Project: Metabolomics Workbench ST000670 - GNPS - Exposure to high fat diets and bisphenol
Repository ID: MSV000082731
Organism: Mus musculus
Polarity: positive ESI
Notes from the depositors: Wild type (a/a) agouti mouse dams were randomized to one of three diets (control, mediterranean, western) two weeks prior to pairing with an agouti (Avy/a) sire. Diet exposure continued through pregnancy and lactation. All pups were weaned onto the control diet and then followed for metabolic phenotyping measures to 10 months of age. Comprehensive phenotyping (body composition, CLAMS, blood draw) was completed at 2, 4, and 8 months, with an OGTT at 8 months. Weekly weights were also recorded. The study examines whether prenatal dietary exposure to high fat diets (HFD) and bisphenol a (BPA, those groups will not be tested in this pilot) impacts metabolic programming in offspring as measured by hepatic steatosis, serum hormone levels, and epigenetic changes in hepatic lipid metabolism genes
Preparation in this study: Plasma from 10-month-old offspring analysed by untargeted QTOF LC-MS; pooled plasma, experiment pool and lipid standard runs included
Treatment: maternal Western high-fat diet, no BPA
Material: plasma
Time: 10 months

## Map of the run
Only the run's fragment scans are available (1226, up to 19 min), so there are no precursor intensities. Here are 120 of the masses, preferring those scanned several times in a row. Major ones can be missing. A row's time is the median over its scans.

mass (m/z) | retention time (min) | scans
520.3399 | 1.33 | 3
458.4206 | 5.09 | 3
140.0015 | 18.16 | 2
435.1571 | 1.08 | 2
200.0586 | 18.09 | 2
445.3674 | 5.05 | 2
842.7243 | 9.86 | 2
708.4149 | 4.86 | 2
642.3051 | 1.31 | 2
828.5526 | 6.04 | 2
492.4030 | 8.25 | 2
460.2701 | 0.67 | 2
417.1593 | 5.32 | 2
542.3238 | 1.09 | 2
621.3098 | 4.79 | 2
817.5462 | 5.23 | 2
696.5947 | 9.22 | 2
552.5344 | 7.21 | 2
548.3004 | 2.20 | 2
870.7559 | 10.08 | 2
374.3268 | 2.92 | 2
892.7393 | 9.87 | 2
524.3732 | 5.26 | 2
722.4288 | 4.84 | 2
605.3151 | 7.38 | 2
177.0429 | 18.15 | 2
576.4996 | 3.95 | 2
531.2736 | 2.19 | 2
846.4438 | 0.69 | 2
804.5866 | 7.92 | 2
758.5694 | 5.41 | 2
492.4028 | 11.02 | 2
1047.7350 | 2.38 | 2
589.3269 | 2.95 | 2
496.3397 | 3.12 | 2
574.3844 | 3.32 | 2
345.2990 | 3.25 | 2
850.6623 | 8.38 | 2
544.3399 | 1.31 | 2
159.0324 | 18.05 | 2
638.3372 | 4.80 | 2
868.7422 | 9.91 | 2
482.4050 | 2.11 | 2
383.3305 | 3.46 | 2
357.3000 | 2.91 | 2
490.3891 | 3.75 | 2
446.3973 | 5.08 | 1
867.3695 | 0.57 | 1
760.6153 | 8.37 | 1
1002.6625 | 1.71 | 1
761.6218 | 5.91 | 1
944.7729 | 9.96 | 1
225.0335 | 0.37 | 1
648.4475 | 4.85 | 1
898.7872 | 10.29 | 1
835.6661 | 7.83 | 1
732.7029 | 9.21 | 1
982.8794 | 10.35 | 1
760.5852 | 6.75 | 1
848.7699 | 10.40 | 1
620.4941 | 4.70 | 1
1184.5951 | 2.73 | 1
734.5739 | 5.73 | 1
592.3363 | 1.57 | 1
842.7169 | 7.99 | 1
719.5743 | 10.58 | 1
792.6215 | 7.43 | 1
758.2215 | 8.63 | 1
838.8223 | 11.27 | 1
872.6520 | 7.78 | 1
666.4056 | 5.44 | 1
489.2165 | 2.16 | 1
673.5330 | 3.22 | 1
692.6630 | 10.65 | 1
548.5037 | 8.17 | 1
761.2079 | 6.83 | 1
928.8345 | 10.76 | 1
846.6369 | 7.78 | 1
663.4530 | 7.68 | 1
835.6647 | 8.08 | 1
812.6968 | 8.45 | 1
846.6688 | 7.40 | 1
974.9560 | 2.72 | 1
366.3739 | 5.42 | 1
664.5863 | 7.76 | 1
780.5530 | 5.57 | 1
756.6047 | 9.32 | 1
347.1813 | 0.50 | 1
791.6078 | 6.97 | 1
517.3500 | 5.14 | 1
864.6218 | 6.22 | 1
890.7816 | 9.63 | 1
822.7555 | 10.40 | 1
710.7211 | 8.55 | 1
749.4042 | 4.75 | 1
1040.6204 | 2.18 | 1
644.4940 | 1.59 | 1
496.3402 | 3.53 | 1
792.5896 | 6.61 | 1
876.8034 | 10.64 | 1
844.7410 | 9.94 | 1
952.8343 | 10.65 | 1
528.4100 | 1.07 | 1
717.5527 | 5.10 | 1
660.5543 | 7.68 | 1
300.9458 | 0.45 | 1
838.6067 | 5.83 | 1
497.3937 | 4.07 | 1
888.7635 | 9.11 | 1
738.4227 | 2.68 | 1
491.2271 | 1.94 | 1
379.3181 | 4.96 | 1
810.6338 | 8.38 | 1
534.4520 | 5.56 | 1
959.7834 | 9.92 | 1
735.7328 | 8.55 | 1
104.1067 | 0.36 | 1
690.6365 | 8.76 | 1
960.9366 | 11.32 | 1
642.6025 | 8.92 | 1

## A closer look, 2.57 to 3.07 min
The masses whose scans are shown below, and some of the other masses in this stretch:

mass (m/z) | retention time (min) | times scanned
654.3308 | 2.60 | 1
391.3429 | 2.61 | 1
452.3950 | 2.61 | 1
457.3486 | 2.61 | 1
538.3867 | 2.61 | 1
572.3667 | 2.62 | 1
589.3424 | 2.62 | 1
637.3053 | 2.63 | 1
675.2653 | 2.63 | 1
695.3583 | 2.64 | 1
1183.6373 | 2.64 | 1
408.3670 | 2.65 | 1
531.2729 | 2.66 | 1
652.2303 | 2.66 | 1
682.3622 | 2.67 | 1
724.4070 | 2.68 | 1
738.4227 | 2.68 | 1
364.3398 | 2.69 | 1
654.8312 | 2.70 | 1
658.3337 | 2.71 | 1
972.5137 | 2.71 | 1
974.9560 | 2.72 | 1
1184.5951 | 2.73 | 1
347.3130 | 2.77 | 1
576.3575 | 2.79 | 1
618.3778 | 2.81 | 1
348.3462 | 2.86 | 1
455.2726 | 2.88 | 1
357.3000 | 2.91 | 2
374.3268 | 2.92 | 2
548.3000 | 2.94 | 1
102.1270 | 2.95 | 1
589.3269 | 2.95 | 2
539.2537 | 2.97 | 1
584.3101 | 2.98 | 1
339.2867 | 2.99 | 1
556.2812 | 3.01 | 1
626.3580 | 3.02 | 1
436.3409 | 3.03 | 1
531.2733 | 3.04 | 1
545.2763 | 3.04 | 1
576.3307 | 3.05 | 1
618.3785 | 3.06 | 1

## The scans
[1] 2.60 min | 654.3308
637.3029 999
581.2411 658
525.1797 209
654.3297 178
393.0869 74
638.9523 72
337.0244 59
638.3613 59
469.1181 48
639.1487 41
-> [M+NH4]+ of C33H50O8P2; best candidate, uncertain: CC(C)(C)c1ccc(OP2(=O)OCC3(CO2)COP(=O)(Oc2ccc(C(C)(C)C)cc2C(C)(C)C)OC3)c(C(C)(C)C)c1. Confidence 0.63.
Peak assignments:
654.3297 = precursor
637.3029 = C33H51O8P2+ (NH3 lost)
581.2411 = C29H43O8P2+ (C4H11N lost)
525.1797 = C25H35O8P2+ (C8H19N lost)
469.1181 = C21H27O8P2+ (C12H27N lost)
393.0869 = C15H23O8P2+
Structure candidates for C33H50O8P2 [M+NH4]+, most likely first:
0.63 CC(C)(C)c1ccc(OP2(=O)OCC3(CO2)COP(=O)(Oc2ccc(C(C)(C)C)cc2C(C)(C)C)OC3)c(C(C)(C)C)c1
0.37 not listed

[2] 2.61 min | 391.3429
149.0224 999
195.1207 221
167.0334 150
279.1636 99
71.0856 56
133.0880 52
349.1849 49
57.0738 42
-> Tentative composition C22H47O5+. A better scan would help confirm this.

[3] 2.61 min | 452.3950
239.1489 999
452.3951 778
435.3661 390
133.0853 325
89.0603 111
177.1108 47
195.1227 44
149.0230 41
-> C24H54NO6+; most likely C24H50O6 as [M+NH4]+. No structure assigned. Confidence 0.98. Likely class: Organooxygen compounds.
Peak assignments:
452.3951 = precursor
435.3661 = C24H51O6+ (NH3 lost)
239.1489 = C10H23O6+
195.1227 = C8H19O5+
Structure candidates for C24H50O6 [M+NH4]+, most likely first:
0.43 CCCCCCCCCCCCCCOCCOCCOCCOCCOCCO
0.05 CCCCCCCCCCCCC(C)OCCOCCOCCOCCOCCO (in silico)
0.52 not listed

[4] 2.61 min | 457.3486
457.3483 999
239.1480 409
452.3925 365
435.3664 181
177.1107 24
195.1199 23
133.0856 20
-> Comes out with scan 3, and the two masses fit one molecule, C24H50O6, as [M+NH4]+ there and [M+Na]+ here. That would make the ion C24H50NaO6+.

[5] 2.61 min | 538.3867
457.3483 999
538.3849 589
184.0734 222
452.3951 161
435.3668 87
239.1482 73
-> Composition C27H57NO7P+; not identified further. A better scan would help confirm this.

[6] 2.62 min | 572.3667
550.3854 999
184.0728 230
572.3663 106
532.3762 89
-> Tentative composition C30H55NO7P+. A better scan would help confirm this. Some main peaks are unassigned, so the spectrum may be mixed.

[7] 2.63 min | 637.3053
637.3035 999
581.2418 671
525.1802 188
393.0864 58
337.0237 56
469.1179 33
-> Comes out with scan 1, and together they fit one molecule, C33H50O8P2, as [M+NH4]+ there and [M+H]+ here. That would make the ion C33H51O8P2+.
Peak assignments:
637.3035 = precursor
581.2418 = C29H43O8P2+ (C4H8 lost)
525.1802 = C25H35O8P2+ (C8H16 lost)
469.1179 = C21H27O8P2+ (C12H24 lost)
393.0864 = C15H23O8P2+
337.0237 = C11H15O8P2+

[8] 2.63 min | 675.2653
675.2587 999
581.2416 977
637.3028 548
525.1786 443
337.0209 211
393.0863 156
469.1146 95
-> Comes out with scan 1, and together they fit one molecule, C33H50O8P2, as [M+NH4]+ there and [M+K]+ here. That would make the ion C33H50KO8P2+.
Peak assignments:
675.2587 = precursor
469.1146 = C21H27O8P2+

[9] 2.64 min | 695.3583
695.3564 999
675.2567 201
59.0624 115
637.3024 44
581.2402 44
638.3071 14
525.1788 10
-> Tentative composition C35H57N2O8P2+. This ion alone may not settle the call.

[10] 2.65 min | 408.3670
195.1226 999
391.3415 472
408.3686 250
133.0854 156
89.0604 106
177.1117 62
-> Tentatively 2-[2-[2-(2-tetradecoxyethoxy)ethoxy]ethoxy]ethanol, CCCCCCCCCCCCCCOCCOCCOCCOCCO or a related isomer (C22H46O5, [M+NH4]+). Confidence 0.51. Likely class: Organooxygen compounds.
Peak assignments:
408.3686 = precursor
391.3415 = C22H47O5+ (NH3 lost)
195.1226 = C8H19O5+

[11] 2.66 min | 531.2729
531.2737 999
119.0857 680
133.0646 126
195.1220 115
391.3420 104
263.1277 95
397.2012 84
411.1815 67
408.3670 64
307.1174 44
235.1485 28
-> Tentative composition C33H39O6+. This ion alone may not settle the call. Confidence 0.63.
Peak assignments:
531.2737 = precursor
411.1815 = C24H27O6+ (C9H12 lost)
397.2012 = C24H29O5+ (C9H10O lost)
307.1174 = C16H19O6+
263.1277 = C15H19O4+
235.1485 = C18H19+
195.1220 = C8H19O5+
133.0646 = C9H9O+
119.0857 = C9H11+

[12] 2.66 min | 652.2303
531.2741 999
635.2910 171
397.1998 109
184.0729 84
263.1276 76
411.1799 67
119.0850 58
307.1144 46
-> Formula candidates: C31H39N3NaO9S+ 0.09.

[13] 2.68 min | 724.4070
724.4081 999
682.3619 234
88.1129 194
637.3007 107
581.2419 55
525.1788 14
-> Neutral losses: C3H6 to 682.3619. Low-mass fragments fit 88.1129 C5H14N+. Formula candidates: C41H58NO10+ 0.17.

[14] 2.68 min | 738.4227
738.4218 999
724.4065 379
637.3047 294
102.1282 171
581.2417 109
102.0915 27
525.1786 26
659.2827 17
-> Low-mass fragments fit 102.1282 C6H16N+. Formula candidates: C42H60NO10+ 0.22.

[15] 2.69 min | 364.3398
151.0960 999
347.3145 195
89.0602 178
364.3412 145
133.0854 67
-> [M+NH4]+ of C20H42O4; probably 2-[2-(2-tetradecoxyethoxy)ethoxy]ethanol, CCCCCCCCCCCCCCOCCOCCOCCO or a near isomer. Confidence 0.72. Likely class: Organooxygen compounds.
Peak assignments:
364.3412 = precursor
347.3145 = C20H43O4+ (NH3 lost)
151.0960 = C6H15O4+

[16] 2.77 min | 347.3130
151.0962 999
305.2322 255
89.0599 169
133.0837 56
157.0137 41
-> Appears at about the same time as scan 15, and together they fit one molecule, C20H42O4, as [M+NH4]+ there and [M+H]+ here. The ion is then C20H43O4+.
Peak assignments:
151.0962 = C6H15O4+ (C14H28 lost)
Structure candidates for C20H42O4 [M+H]+, most likely first:
0.25 2-[2-(2-tetradecoxyethoxy)ethoxy]ethanol, CCCCCCCCCCCCCCOCCOCCOCCO
0.03 2-[2-(2-tetradecan-2-yloxyethoxy)ethoxy]ethanol, CCCCCCCCCCCCC(C)OCCOCCOCCO
0.72 not listed

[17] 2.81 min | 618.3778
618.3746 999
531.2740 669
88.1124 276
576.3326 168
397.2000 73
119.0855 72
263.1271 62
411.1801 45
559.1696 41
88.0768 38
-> Neutral losses: C3H6 to 576.3326. Low-mass fragments fit 119.0855 C9H11+, 88.1124 C5H14N+, 88.0768 C4H10NO+. Formula candidates: C31H57NO9P+ 0.16.

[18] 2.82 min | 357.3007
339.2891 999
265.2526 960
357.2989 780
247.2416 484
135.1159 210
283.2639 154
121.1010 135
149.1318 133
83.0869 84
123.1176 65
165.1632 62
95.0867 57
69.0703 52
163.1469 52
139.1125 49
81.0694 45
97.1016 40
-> Lipid MG 18:1 (C21H40O4, [M+H]+), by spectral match. The chain is known only by its carbons and double bonds.
Peak assignments:
357.2989 = precursor
339.2891 = C21H39O3+ (H2O lost)
283.2639 = C18H35O2+ (C3H6O2 lost)
265.2526 = C18H33O+ (C3H8O3 lost)
247.2416 = C18H31+
165.1632 = C12H21+ (C9H20O4 lost)
149.1318 = C11H17+
139.1125 = C9H15O+
135.1159 = C10H15+
123.1176 = C9H15+
121.1010 = C9H13+
97.1016 = C7H13+
95.0867 = C7H11+
81.0694 = C6H9+

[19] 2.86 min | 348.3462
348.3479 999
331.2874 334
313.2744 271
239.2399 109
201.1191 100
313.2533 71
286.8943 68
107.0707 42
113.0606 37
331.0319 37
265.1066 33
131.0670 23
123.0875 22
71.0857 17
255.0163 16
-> Low-mass fragments fit 113.0606 C6H9O2+, 107.0707 C4H11O3+, 71.0857 C5H11+.

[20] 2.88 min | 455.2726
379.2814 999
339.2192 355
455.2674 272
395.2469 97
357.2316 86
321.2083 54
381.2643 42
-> Tentative composition C27H39N2O2S+.

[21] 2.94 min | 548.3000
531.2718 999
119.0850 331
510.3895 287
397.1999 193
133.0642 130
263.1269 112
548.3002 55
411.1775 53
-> C33H42NO6+; most likely C33H38O6 as [M+NH4]+. No structure assigned. Confidence 0.89.
Peak assignments:
548.3002 = precursor
531.2718 = C33H39O6+ (NH3 lost)
397.1999 = C24H29O5+ (C9H13NO lost)
263.1269 = C15H19O4+
133.0642 = C9H9O+
119.0850 = C9H11+

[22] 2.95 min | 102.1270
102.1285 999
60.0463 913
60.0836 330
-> Tentative composition C6H16N+.

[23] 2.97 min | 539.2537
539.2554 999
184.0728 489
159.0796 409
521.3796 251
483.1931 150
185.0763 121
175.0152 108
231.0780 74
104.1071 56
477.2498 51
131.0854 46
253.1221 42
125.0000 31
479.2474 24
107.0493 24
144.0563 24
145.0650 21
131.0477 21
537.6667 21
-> Neutral losses: C4H8 to 483.1931. Low-mass fragments fit 131.0854 C10H11+, 104.1071 C5H14NO+.

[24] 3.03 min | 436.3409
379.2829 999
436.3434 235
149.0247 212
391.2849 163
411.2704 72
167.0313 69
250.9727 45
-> Composition C26H46NO4+; not identified further. Confidence 0.98. Likely class: Benzene and substituted derivatives.
Peak assignments:
436.3434 = precursor
391.2849 = C24H39O4+ (C2H7N lost)
379.2829 = C23H39O4+ (C3H7N lost)
149.0247 = C8H5O3+
Structure candidates for C26H42O4 [M+NH4]+, most likely first:
0.10 Diisononyl phthalate, CC(C)CCCCCCOC(=O)c1ccccc1C(=O)OCCCCCCC(C)C
0.06 Octyl decyl phthalate, CCCCCCCCCCOC(=O)c1ccccc1C(=O)OCCCCCCCC
0.84 not listed

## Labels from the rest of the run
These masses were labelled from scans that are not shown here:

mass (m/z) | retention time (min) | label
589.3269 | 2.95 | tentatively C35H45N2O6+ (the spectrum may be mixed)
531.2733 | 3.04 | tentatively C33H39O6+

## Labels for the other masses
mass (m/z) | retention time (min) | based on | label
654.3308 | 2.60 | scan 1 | tentatively CC(C)(C)c1ccc(OP2(=O)OCC3(CO2)COP(=O)(Oc2ccc(C(C)(C)C)cc2C(C)(C)C)OC3)c(C(C)(C)C)c1, C33H50O8P2 [M+NH4]+, usually a lab contaminant
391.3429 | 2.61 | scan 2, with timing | probably [M+H]+ of the molecule that gives 408.3670 (C22H46O5), usually a lab contaminant
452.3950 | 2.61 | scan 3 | probably C24H50O6 [M+NH4]+, in a PEG-type series, so probably a contaminant
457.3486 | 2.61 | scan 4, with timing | probably [M+Na]+ of the molecule that gives 452.3950 (C24H50O6), in a PEG-type series, so probably a contaminant
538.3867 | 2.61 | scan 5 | probably C27H57NO7P+
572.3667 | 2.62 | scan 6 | tentatively C30H55NO7P+ (the spectrum may be mixed)
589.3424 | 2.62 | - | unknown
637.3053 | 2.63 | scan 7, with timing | probably [M+H]+ of the molecule that gives 654.3308 (C33H50O8P2), usually a lab contaminant
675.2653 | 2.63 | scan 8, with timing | probably [M+K]+ of the molecule that gives 654.3308 (C33H50O8P2), usually a lab contaminant
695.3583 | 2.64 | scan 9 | tentatively C35H57N2O8P2+
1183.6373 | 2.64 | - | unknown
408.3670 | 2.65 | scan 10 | tentatively 2-[2-[2-(2-tetradecoxyethoxy)ethoxy]ethoxy]ethanol or an isomer, C22H46O5 [M+NH4]+, usually a lab contaminant
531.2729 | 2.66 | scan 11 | tentatively C33H39O6+
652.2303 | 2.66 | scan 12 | unknown
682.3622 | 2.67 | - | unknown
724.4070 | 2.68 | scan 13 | unknown
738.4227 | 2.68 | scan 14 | unknown
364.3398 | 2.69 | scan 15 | likely 2-[2-(2-tetradecoxyethoxy)ethoxy]ethanol or an isomer, C20H42O4 [M+NH4]+, usually a lab contaminant
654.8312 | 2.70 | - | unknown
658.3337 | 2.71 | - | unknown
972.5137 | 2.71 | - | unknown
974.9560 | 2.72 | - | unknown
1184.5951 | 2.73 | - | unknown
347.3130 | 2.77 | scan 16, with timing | probably [M+H]+ of the molecule that gives 364.3398 (likely 2-[2-(2-tetradecoxyethoxy)ethoxy]ethanol or an isomer), usually a lab contaminant
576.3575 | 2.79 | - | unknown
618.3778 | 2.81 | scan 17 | unknown
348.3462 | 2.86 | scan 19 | unknown
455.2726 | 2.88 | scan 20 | tentatively C27H39N2O2S+
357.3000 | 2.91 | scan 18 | putatively MG 18:1, C21H40O4 [M+H]+
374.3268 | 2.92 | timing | probably [M+NH4]+ of the molecule that gives 357.3000 (putatively MG 18:1)
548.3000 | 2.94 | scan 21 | probably C33H38O6 [M+NH4]+
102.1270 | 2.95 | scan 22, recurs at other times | tentatively C6H16N+ (perhaps background, or a peak's tail)
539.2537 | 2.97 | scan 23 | unknown
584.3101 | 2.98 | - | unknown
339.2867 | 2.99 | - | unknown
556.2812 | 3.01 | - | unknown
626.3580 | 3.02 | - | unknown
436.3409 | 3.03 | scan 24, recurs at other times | C26H46NO4+ (perhaps background, or a peak's tail)
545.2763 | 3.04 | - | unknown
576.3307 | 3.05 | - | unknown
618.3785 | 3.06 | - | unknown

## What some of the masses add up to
- At 2.60 min, 3 masses probably come from one molecule, tentatively CC(C)(C)c1ccc(OP2(=O)OCC3(CO2)COP(=O)(Oc2ccc(C(C)(C)C)cc2C(C)(C)C)OC3)c(C(C)(C)C)c1 (C33H50O8P2), usually a lab contaminant: 654.3308 [M+NH4]+, 637.3053 [M+H]+ and 675.2653 [M+K]+.
- At 2.61 min, 2 masses probably come from one molecule, C24H50O6, in a PEG-type series, so probably a contaminant: 452.3950 [M+NH4]+ and 457.3486 [M+Na]+.
- At 2.65 min, 2 masses probably come from one molecule, tentatively 2-[2-[2-(2-tetradecoxyethoxy)ethoxy]ethoxy]ethanol or an isomer (C22H46O5), usually a lab contaminant: 408.3670 [M+NH4]+ and 391.3429 [M+H]+.
- At 2.69 min, 2 masses probably come from one molecule, likely 2-[2-(2-tetradecoxyethoxy)ethoxy]ethanol or an isomer (C20H42O4), usually a lab contaminant: 364.3398 [M+NH4]+ and 347.3130 [M+H]+.
- At 2.91 min, 2 masses probably come from one molecule, putatively MG 18:1 (C21H40O4): 357.3000 [M+H]+ and 374.3268 [M+NH4]+.